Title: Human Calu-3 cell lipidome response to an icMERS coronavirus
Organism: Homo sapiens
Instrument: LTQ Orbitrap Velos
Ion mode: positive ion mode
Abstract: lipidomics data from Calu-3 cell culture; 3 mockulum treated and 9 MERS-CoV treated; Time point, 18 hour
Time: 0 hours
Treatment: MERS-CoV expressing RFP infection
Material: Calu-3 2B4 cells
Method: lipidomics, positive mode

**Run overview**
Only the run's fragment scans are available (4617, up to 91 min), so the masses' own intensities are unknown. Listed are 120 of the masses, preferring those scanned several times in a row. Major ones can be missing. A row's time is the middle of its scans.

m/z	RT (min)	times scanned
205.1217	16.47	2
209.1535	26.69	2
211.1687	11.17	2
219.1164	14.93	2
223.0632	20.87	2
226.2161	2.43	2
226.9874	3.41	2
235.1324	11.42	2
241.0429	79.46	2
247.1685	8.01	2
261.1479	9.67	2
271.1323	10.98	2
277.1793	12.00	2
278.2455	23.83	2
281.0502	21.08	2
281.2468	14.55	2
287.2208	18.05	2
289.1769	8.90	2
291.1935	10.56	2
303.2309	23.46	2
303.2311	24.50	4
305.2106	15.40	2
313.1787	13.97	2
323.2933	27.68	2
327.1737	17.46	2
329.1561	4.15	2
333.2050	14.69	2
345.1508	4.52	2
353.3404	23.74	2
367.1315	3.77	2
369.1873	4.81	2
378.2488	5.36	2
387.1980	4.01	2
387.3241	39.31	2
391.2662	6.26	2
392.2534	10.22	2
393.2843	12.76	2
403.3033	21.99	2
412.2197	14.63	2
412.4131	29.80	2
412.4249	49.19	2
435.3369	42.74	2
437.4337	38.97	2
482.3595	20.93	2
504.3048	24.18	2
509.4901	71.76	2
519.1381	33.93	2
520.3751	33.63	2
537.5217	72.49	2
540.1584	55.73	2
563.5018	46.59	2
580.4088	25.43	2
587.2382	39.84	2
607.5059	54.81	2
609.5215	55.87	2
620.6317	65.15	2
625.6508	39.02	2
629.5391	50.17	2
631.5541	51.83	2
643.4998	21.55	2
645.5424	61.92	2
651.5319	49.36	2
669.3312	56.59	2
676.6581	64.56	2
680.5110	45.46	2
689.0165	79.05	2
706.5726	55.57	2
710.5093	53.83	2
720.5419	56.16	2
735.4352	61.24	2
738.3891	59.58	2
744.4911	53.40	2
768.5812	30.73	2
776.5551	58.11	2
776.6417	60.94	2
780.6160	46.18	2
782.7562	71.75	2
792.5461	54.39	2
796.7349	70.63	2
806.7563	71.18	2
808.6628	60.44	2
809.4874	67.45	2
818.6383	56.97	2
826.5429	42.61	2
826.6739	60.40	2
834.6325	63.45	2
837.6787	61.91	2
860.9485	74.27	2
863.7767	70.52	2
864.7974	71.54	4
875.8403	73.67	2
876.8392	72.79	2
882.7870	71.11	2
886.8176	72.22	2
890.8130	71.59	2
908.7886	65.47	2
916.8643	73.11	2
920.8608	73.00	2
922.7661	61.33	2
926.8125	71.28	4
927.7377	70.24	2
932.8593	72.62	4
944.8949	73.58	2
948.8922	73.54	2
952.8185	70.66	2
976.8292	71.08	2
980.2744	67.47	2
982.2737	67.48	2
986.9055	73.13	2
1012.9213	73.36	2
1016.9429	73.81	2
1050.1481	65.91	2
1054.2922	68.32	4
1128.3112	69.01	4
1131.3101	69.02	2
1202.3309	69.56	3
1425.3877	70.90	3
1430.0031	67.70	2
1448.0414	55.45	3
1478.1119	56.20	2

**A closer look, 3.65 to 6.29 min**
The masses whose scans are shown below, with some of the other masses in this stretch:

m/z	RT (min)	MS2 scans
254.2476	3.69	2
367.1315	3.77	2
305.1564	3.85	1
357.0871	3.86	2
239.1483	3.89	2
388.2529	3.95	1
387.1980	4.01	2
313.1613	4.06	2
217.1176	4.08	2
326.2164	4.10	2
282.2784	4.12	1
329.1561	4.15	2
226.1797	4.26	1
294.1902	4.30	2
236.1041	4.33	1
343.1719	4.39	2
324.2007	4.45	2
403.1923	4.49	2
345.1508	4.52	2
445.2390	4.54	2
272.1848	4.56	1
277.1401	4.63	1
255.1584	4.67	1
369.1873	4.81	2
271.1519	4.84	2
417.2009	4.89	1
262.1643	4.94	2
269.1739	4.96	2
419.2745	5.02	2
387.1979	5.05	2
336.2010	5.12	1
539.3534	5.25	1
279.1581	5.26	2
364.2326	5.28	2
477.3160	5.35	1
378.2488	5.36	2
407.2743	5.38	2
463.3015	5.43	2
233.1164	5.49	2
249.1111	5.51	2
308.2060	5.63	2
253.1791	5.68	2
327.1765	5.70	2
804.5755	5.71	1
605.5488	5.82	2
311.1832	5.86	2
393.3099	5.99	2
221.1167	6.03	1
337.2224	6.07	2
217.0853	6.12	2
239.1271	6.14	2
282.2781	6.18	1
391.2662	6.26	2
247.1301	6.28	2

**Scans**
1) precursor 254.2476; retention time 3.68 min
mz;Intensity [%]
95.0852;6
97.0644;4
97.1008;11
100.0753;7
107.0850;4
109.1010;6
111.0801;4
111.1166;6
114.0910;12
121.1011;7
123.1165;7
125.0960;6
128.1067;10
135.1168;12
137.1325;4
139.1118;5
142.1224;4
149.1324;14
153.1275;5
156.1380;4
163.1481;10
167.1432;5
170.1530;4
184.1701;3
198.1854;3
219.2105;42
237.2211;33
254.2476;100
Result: Likely formula C16H31NO ([M+H]+, ion C16H32NO+). Class: Fatty Acyls.
Fragment ions:
  m/z 95.0852 C7H11+
  m/z 97.0644 C6H9O+
  m/z 97.1008 C7H13+
  m/z 100.0753 C5H10NO+
  m/z 107.0850 C8H11+
  m/z 109.1010 C8H13+
  m/z 111.0801 C7H11O+
  m/z 111.1166 C8H15+
  m/z 114.0910 C6H12NO+
  m/z 121.1011 C9H13+
  m/z 123.1165 C9H15+
  m/z 125.0960 C8H13O+
  m/z 128.1067 C7H14NO+
  m/z 135.1168 C10H15+
  m/z 137.1325 C10H17+
  m/z 139.1118 C9H15O+
  m/z 142.1224 C8H16NO+
  m/z 153.1275 C10H17O+
  m/z 156.1380 C9H18NO+
  m/z 167.1432 C11H19O+
  m/z 170.1530 C10H20NO+
  m/z 184.1701 C11H22NO+
  m/z 198.1854 C12H24NO+
  m/z 219.2105 C16H27+
  m/z 237.2211 C16H29O+
  m/z 254.2476 C16H32NO+ precursor

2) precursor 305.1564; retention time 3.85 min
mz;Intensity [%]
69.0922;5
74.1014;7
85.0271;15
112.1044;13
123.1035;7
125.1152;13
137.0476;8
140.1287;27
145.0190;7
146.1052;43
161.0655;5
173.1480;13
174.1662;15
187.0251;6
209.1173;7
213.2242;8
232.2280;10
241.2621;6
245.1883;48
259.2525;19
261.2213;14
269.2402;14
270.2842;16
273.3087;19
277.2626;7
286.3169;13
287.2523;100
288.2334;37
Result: The ion is C12H26NaO7+. This ion alone may not settle the call.

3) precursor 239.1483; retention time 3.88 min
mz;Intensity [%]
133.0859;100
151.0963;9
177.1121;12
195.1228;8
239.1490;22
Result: [M+H]+ of C10H22O6: pentaethylene glycol, OCCOCCOCCOCCOCCO, or an isomer much like it. Class: Organooxygen compounds.
Fragment ions:
  m/z 133.0859 C6H13O3+
  m/z 151.0963 C6H15O4+
  m/z 177.1121 C8H17O4+
  m/z 195.1228 C8H19O5+
  m/z 239.1490 C10H23O6+ precursor
Chance of each structure for C10H22O6 [M+H]+:
  pentaethylene glycol, OCCOCCOCCOCCOCCO 47%
  something else 53%

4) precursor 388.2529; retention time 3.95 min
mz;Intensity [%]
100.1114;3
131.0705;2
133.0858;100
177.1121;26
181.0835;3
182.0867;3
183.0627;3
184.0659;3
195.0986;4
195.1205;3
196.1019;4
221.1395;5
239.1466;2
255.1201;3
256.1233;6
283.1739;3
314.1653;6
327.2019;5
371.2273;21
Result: [M+NH4]+ of C16H34O9, probably Octaethylene glycol, OCCOCCOCCOCCOCCOCCOCCOCCO. Class: Organooxygen compounds.
Fragment ions:
  m/z 133.0858 C6H13O3+ (*CCOCCOCCO)
  m/z 177.1121 C8H17O4+ (*CCOCCOCCOCCO)
  m/z 327.2019 C14H31O8+ (*OCCOCCOCCOCCOCCOCCOCCO)
  m/z 371.2273 C16H35O9+
Chance of each structure for C16H34O9 [M+NH4]+:
  Octaethylene glycol, OCCOCCOCCOCCOCCOCCOCCOCCO 90%
  something else 10%

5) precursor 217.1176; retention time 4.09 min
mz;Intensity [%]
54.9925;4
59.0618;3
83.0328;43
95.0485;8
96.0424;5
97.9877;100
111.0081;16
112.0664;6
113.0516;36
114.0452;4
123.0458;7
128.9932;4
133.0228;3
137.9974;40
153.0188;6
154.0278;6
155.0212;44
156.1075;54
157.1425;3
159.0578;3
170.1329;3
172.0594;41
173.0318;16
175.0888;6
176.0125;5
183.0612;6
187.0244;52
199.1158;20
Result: Tentative composition C9H17N2O4+. Much of the strong signal is not assigned to this ion.

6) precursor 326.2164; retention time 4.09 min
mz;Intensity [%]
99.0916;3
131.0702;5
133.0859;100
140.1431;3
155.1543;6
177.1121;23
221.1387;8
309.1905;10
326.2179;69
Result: Likely formula C14H28O7 ([M+NH4]+, ion C14H32NO7+).
Fragment ions:
  m/z 131.0702 C6H11O3+
  m/z 133.0859 C6H13O3+
  m/z 177.1121 C8H17O4+
  m/z 221.1387 C10H21O5+
  m/z 309.1905 C14H29O7+
  m/z 326.2179 C14H32NO7+ precursor
Chance of each structure:
  21-Crown-7, C1COCCOCCOCCOCCOCCOCCO1 as [M+NH4]+ 50%
  C=COCCOCCOCCOCCOCCOCCO as [M+NH4]+ 14%
  2-methyl-1,3,6,9,12,15,18-heptaoxacycloicosane, CC1OCCOCCOCCOCCOCCOCCO1 as [M+NH4]+ 5%
  NCCOCCOCCOCCOCCOCCOCCO as [M+H]+ 4%
  something else 27%

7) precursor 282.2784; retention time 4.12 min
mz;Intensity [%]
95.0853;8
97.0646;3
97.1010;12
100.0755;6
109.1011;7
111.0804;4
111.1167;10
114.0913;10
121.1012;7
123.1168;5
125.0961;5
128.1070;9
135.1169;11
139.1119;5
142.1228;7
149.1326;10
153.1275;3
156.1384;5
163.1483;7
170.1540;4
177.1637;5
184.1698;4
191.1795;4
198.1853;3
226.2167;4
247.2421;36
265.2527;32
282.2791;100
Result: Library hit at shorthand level: FA 18:1 amide | C18H35NO | [M+H]+.
Fragment ions:
  m/z 95.0853 C7H11+
  m/z 97.0646 C6H9O+
  m/z 97.1010 C7H13+
  m/z 100.0755 C5H10NO+
  m/z 109.1011 C8H13+
  m/z 111.0804 C7H11O+
  m/z 111.1167 C8H15+
  m/z 114.0913 C6H12NO+
  m/z 121.1012 C9H13+
  m/z 123.1168 C9H15+
  m/z 125.0961 C8H13O+
  m/z 128.1070 C7H14NO+
  m/z 135.1169 C10H15+
  m/z 139.1119 C9H15O+
  m/z 142.1228 C8H16NO+
  m/z 149.1326 C11H17+
  m/z 153.1275 C10H17O+
  m/z 156.1384 C9H18NO+
  m/z 170.1540 C10H20NO+
  m/z 184.1698 C11H22NO+
  m/z 198.1853 C12H24NO+
  m/z 226.2167 C14H28NO+
  m/z 247.2421 C18H31+
  m/z 265.2527 C18H33O+
  m/z 282.2791 C18H36NO+ precursor

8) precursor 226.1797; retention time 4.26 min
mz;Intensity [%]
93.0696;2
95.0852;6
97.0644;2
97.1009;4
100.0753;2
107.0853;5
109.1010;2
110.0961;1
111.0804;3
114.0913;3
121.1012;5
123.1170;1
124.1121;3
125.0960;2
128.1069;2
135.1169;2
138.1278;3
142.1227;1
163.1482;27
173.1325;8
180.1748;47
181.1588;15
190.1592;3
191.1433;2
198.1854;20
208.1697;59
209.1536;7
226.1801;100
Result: The ion is C13H24NO2+.
Fragment ions:
  m/z 95.0852 C7H11+
  m/z 97.1009 C7H13+
  m/z 107.0853 C8H11+
  m/z 111.0804 C7H11O+
  m/z 114.0913 C6H12NO+
  m/z 121.1012 C9H13+
  m/z 124.1121 C8H14N+
  m/z 138.1278 C9H16N+
  m/z 163.1482 C12H19+
  m/z 173.1325 C13H17+
  m/z 180.1748 C12H22N+
  m/z 181.1588 C12H21O+
  m/z 190.1592 C13H20N+
  m/z 198.1854 C12H24NO+
  m/z 208.1697 C13H22NO+
  m/z 209.1536 C13H21O2+
  m/z 226.1801 C13H24NO2+ precursor

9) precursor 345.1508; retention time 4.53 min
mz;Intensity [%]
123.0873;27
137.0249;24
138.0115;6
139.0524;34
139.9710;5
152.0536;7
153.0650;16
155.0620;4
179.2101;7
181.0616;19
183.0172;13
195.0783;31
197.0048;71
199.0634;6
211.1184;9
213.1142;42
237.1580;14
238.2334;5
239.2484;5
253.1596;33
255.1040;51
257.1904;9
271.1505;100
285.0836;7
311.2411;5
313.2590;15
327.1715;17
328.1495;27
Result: Tentative composition C14H26NaO8+. A better scan would help confirm this.

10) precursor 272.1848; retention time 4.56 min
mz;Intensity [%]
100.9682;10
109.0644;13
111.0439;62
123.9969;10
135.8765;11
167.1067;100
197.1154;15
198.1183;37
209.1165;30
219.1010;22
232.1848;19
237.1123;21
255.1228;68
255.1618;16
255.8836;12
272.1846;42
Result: Tentative composition C14H26NO4+.

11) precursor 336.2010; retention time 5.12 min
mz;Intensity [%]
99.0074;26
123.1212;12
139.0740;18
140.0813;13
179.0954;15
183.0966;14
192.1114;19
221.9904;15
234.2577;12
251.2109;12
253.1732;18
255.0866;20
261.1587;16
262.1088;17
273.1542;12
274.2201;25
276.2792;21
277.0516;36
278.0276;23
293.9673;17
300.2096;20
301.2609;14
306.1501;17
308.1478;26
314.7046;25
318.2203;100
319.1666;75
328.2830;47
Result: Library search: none. Formula: undetermined. Small ions: 140.0813 C6H10N3O+, 99.0074 C4H3O3+.

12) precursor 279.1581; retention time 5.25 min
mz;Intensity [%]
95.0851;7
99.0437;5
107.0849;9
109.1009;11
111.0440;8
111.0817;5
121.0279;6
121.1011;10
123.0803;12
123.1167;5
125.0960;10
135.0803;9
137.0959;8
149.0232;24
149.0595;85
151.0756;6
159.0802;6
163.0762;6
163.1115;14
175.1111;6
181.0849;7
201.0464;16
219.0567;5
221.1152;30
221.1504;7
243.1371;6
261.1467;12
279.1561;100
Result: The ion is C16H23O4+.
Fragment ions:
  m/z 95.0851 C7H11+
  m/z 99.0437 C5H7O2+
  m/z 107.0849 C8H11+
  m/z 109.1009 C8H13+
  m/z 111.0440 C6H7O2+
  m/z 121.0279 C7H5O2+
  m/z 121.1011 C9H13+
  m/z 123.0803 C8H11O+
  m/z 123.1167 C9H15+
  m/z 125.0960 C8H13O+
  m/z 135.0803 C9H11O+
  m/z 137.0959 C9H13O+
  m/z 149.0232 C8H5O3+
  m/z 149.0595 C9H9O2+
  m/z 151.0756 C9H11O2+
  m/z 159.0802 C11H11O+
  m/z 163.0762 C10H11O2+
  m/z 163.1115 C11H15O+
  m/z 175.1111 C12H15O+
  m/z 243.1371 C16H19O2+
  m/z 279.1561 C16H23O4+ precursor

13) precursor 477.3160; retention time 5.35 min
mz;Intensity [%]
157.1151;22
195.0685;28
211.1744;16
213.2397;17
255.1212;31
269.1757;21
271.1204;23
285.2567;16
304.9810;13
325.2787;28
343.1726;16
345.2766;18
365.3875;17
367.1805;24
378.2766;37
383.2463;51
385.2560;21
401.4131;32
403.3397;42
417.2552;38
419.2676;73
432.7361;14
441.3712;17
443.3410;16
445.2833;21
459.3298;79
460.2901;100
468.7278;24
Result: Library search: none. Formula: undetermined. Precursor loses NH3 to 460.2901, C5H8O4 to 345.2766.

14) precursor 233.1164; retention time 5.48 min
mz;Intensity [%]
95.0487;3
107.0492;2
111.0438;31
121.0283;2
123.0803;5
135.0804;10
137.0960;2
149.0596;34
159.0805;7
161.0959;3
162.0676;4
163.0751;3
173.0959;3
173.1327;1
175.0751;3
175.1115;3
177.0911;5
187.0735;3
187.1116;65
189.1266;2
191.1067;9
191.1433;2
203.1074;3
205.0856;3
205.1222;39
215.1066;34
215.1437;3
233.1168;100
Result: The ion is C14H17O3+.
Fragment ions:
  m/z 95.0487 C6H7O+
  m/z 111.0438 C6H7O2+
  m/z 123.0803 C8H11O+
  m/z 135.0804 C9H11O+
  m/z 149.0596 C9H9O2+
  m/z 159.0805 C11H11O+
  m/z 161.0959 C11H13O+
  m/z 163.0751 C10H11O2+
  m/z 173.0959 C12H13O+
  m/z 175.0751 C11H11O2+
  m/z 175.1115 C12H15O+
  m/z 177.0911 C11H13O2+
  m/z 187.1116 C13H15O+
  m/z 191.1067 C12H15O2+
  m/z 205.0856 C12H13O3+
  m/z 205.1222 C13H17O2+
  m/z 215.1066 C14H15O2+
  m/z 233.1168 C14H17O3+ precursor

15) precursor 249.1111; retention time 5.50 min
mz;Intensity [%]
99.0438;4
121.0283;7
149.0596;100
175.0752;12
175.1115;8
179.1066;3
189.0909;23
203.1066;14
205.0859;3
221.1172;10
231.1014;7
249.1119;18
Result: The ion is C14H17O4+.
Fragment ions:
  m/z 121.0283 C7H5O2+
  m/z 149.0596 C9H9O2+
  m/z 175.0752 C11H11O2+
  m/z 175.1115 C12H15O+
  m/z 189.0909 C12H13O2+
  m/z 203.1066 C13H15O2+
  m/z 221.1172 C13H17O3+
  m/z 231.1014 C14H15O3+
  m/z 249.1119 C14H17O4+ precursor

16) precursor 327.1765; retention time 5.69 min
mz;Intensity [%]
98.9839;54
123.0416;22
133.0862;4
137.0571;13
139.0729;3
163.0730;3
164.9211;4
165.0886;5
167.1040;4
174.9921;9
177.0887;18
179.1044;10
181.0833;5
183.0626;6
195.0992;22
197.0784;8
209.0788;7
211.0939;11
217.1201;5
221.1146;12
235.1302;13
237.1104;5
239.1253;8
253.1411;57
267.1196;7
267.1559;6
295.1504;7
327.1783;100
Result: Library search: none. Tentative formulas, best first: C15H28NaO6+, score 0.09. Precursor loses CH4O to 295.1504. Small ions: 133.0862 C6H13O3+.

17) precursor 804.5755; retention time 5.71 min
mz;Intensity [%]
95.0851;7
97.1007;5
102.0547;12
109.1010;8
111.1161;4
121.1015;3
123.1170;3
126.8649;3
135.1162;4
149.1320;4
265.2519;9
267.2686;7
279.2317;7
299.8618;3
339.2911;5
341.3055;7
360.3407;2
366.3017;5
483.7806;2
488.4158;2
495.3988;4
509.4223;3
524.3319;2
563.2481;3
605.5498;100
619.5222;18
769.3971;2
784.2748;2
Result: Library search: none. Formula: undetermined. Small ions: 109.1010 C8H13+, 102.0547 C4H8NO2+, 95.0851 C7H11+.

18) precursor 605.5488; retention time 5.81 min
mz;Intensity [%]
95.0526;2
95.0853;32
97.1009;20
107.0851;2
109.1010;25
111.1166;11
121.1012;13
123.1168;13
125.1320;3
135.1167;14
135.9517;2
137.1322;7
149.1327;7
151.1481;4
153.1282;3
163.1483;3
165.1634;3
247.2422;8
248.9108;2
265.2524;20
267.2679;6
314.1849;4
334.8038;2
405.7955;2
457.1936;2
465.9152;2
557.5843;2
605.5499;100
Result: The ion is C39H73O4+. Class: Glycerolipids.
Fragment ions:
  m/z 95.0853 C7H11+
  m/z 97.1009 C7H13+
  m/z 107.0851 C8H11+
  m/z 109.1010 C8H13+
  m/z 111.1166 C8H15+
  m/z 121.1012 C9H13+
  m/z 123.1168 C9H15+
  m/z 125.1320 C9H17+
  m/z 135.1167 C10H15+
  m/z 137.1322 C10H17+
  m/z 149.1327 C11H17+
  m/z 151.1481 C11H19+
  m/z 153.1282 C10H17O+
  m/z 163.1483 C12H19+
  m/z 165.1634 C12H21+
  m/z 247.2422 C18H31+
  m/z 265.2524 C18H33O+
  m/z 267.2679 C18H35O+
  m/z 605.5499 C39H73O4+ precursor

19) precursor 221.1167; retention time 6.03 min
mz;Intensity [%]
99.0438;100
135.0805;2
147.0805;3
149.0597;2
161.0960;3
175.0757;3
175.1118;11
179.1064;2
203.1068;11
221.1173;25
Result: The ion is C13H17O3+.
Fragment ions:
  m/z 99.0438 C5H7O2+
  m/z 175.1118 C12H15O+
  m/z 203.1068 C13H15O2+
  m/z 221.1173 C13H17O3+ precursor

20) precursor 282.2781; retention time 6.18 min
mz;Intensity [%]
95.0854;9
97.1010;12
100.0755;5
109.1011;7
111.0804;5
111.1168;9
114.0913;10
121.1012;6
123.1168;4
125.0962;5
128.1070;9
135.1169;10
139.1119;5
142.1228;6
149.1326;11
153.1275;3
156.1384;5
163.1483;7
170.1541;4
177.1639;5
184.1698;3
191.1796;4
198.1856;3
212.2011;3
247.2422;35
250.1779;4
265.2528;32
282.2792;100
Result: [M+H]+ of FA 18:1 amide, C18H35NO; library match, given at the level the spectrum supports. Compound class: fatty acid amide.
Fragment ions:
  m/z 95.0854 C7H11+
  m/z 97.1010 C7H13+
  m/z 100.0755 C5H10NO+
  m/z 109.1011 C8H13+
  m/z 111.0804 C7H11O+
  m/z 111.1168 C8H15+
  m/z 114.0913 C6H12NO+
  m/z 121.1012 C9H13+
  m/z 123.1168 C9H15+
  m/z 125.0962 C8H13O+
  m/z 128.1070 C7H14NO+
  m/z 135.1169 C10H15+
  m/z 139.1119 C9H15O+
  m/z 142.1228 C8H16NO+
  m/z 149.1326 C11H17+
  m/z 153.1275 C10H17O+
  m/z 156.1384 C9H18NO+
  m/z 170.1541 C10H20NO+
  m/z 184.1698 C11H22NO+
  m/z 198.1856 C12H24NO+
  m/z 212.2011 C13H26NO+
  m/z 247.2422 C18H31+
  m/z 265.2528 C18H33O+
  m/z 282.2792 C18H36NO+ precursor

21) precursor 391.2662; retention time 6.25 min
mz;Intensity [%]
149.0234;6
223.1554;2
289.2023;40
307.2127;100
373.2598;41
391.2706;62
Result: Likely formula C21H34N4O3 ([M+H]+, ion C21H35N4O3+).
Fragment ions:
  m/z 149.0234 C8H5O3+
  m/z 289.2023 C16H25N4O+
  m/z 307.2127 C16H27N4O2+
  m/z 373.2598 C21H33N4O2+
  m/z 391.2706 C21H35N4O3+ precursor
Chance of each structure for C21H34N4O3 [M+H]+:
  CCCCC(=O)Nc1cc(NC(=O)CCCC)c(NC(=O)CCCC)cc1N (in silico) 13%
  CC(C)(C)C(=O)Nc1cc(NC(=O)C(C)(C)C)c(NC(=O)C(C)(C)C)cc1N (in silico) 5%
  something else 82%

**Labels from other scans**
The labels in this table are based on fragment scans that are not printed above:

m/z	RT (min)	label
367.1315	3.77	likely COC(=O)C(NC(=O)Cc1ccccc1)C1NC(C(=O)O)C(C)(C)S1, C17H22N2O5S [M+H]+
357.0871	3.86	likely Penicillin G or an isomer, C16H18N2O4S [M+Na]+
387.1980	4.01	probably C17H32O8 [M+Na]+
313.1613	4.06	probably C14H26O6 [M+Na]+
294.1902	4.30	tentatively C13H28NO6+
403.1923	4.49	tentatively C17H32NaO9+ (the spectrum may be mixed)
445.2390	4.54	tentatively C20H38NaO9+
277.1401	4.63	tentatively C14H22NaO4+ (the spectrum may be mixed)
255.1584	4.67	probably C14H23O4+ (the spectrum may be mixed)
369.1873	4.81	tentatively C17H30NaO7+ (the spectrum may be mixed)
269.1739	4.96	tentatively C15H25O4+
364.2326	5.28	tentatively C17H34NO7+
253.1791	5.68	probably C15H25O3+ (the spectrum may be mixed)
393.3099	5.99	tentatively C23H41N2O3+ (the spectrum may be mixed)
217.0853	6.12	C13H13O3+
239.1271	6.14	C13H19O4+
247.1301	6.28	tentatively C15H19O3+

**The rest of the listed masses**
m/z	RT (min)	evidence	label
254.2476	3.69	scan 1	probably C16H31NO [M+H]+
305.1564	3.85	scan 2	probably C12H26NaO7+
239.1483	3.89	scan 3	pentaethylene glycol or an isomer, C10H22O6 [M+H]+, usually a lab contaminant
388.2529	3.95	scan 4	likely Octaethylene glycol, C16H34O9 [M+NH4]+, usually a lab contaminant
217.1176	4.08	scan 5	tentatively C9H17N2O4+ (the spectrum may be mixed)
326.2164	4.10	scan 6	probably C14H28O7 [M+NH4]+
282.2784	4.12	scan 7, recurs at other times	putatively FA 18:1 amide, C18H35NO [M+H]+, usually a lab contaminant (perhaps background, or a peak's tail)
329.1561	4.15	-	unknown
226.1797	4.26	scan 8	C13H24NO2+
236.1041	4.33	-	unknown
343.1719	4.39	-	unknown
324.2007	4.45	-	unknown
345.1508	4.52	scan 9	tentatively C14H26NaO8+
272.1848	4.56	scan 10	tentatively C14H26NO4+
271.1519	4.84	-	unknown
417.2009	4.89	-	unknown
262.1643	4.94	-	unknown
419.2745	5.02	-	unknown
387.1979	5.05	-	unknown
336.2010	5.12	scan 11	unknown
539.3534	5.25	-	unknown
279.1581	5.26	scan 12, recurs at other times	C16H23O4+ (perhaps background, or a peak's tail)
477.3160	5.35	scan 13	unknown
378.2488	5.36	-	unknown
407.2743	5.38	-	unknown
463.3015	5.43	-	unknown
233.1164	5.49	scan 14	C14H17O3+
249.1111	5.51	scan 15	C14H17O4+
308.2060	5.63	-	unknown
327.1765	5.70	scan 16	unknown
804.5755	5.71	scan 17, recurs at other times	unknown (perhaps background, or a peak's tail)
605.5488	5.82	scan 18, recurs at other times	C39H73O4+ (perhaps background, or a peak's tail)
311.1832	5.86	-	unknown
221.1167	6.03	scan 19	C13H17O3+
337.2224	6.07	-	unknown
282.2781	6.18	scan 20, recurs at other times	putatively FA 18:1 amide, C18H35NO [M+H]+, usually a lab contaminant (perhaps background, or a peak's tail)
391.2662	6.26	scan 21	probably C21H34N4O3 [M+H]+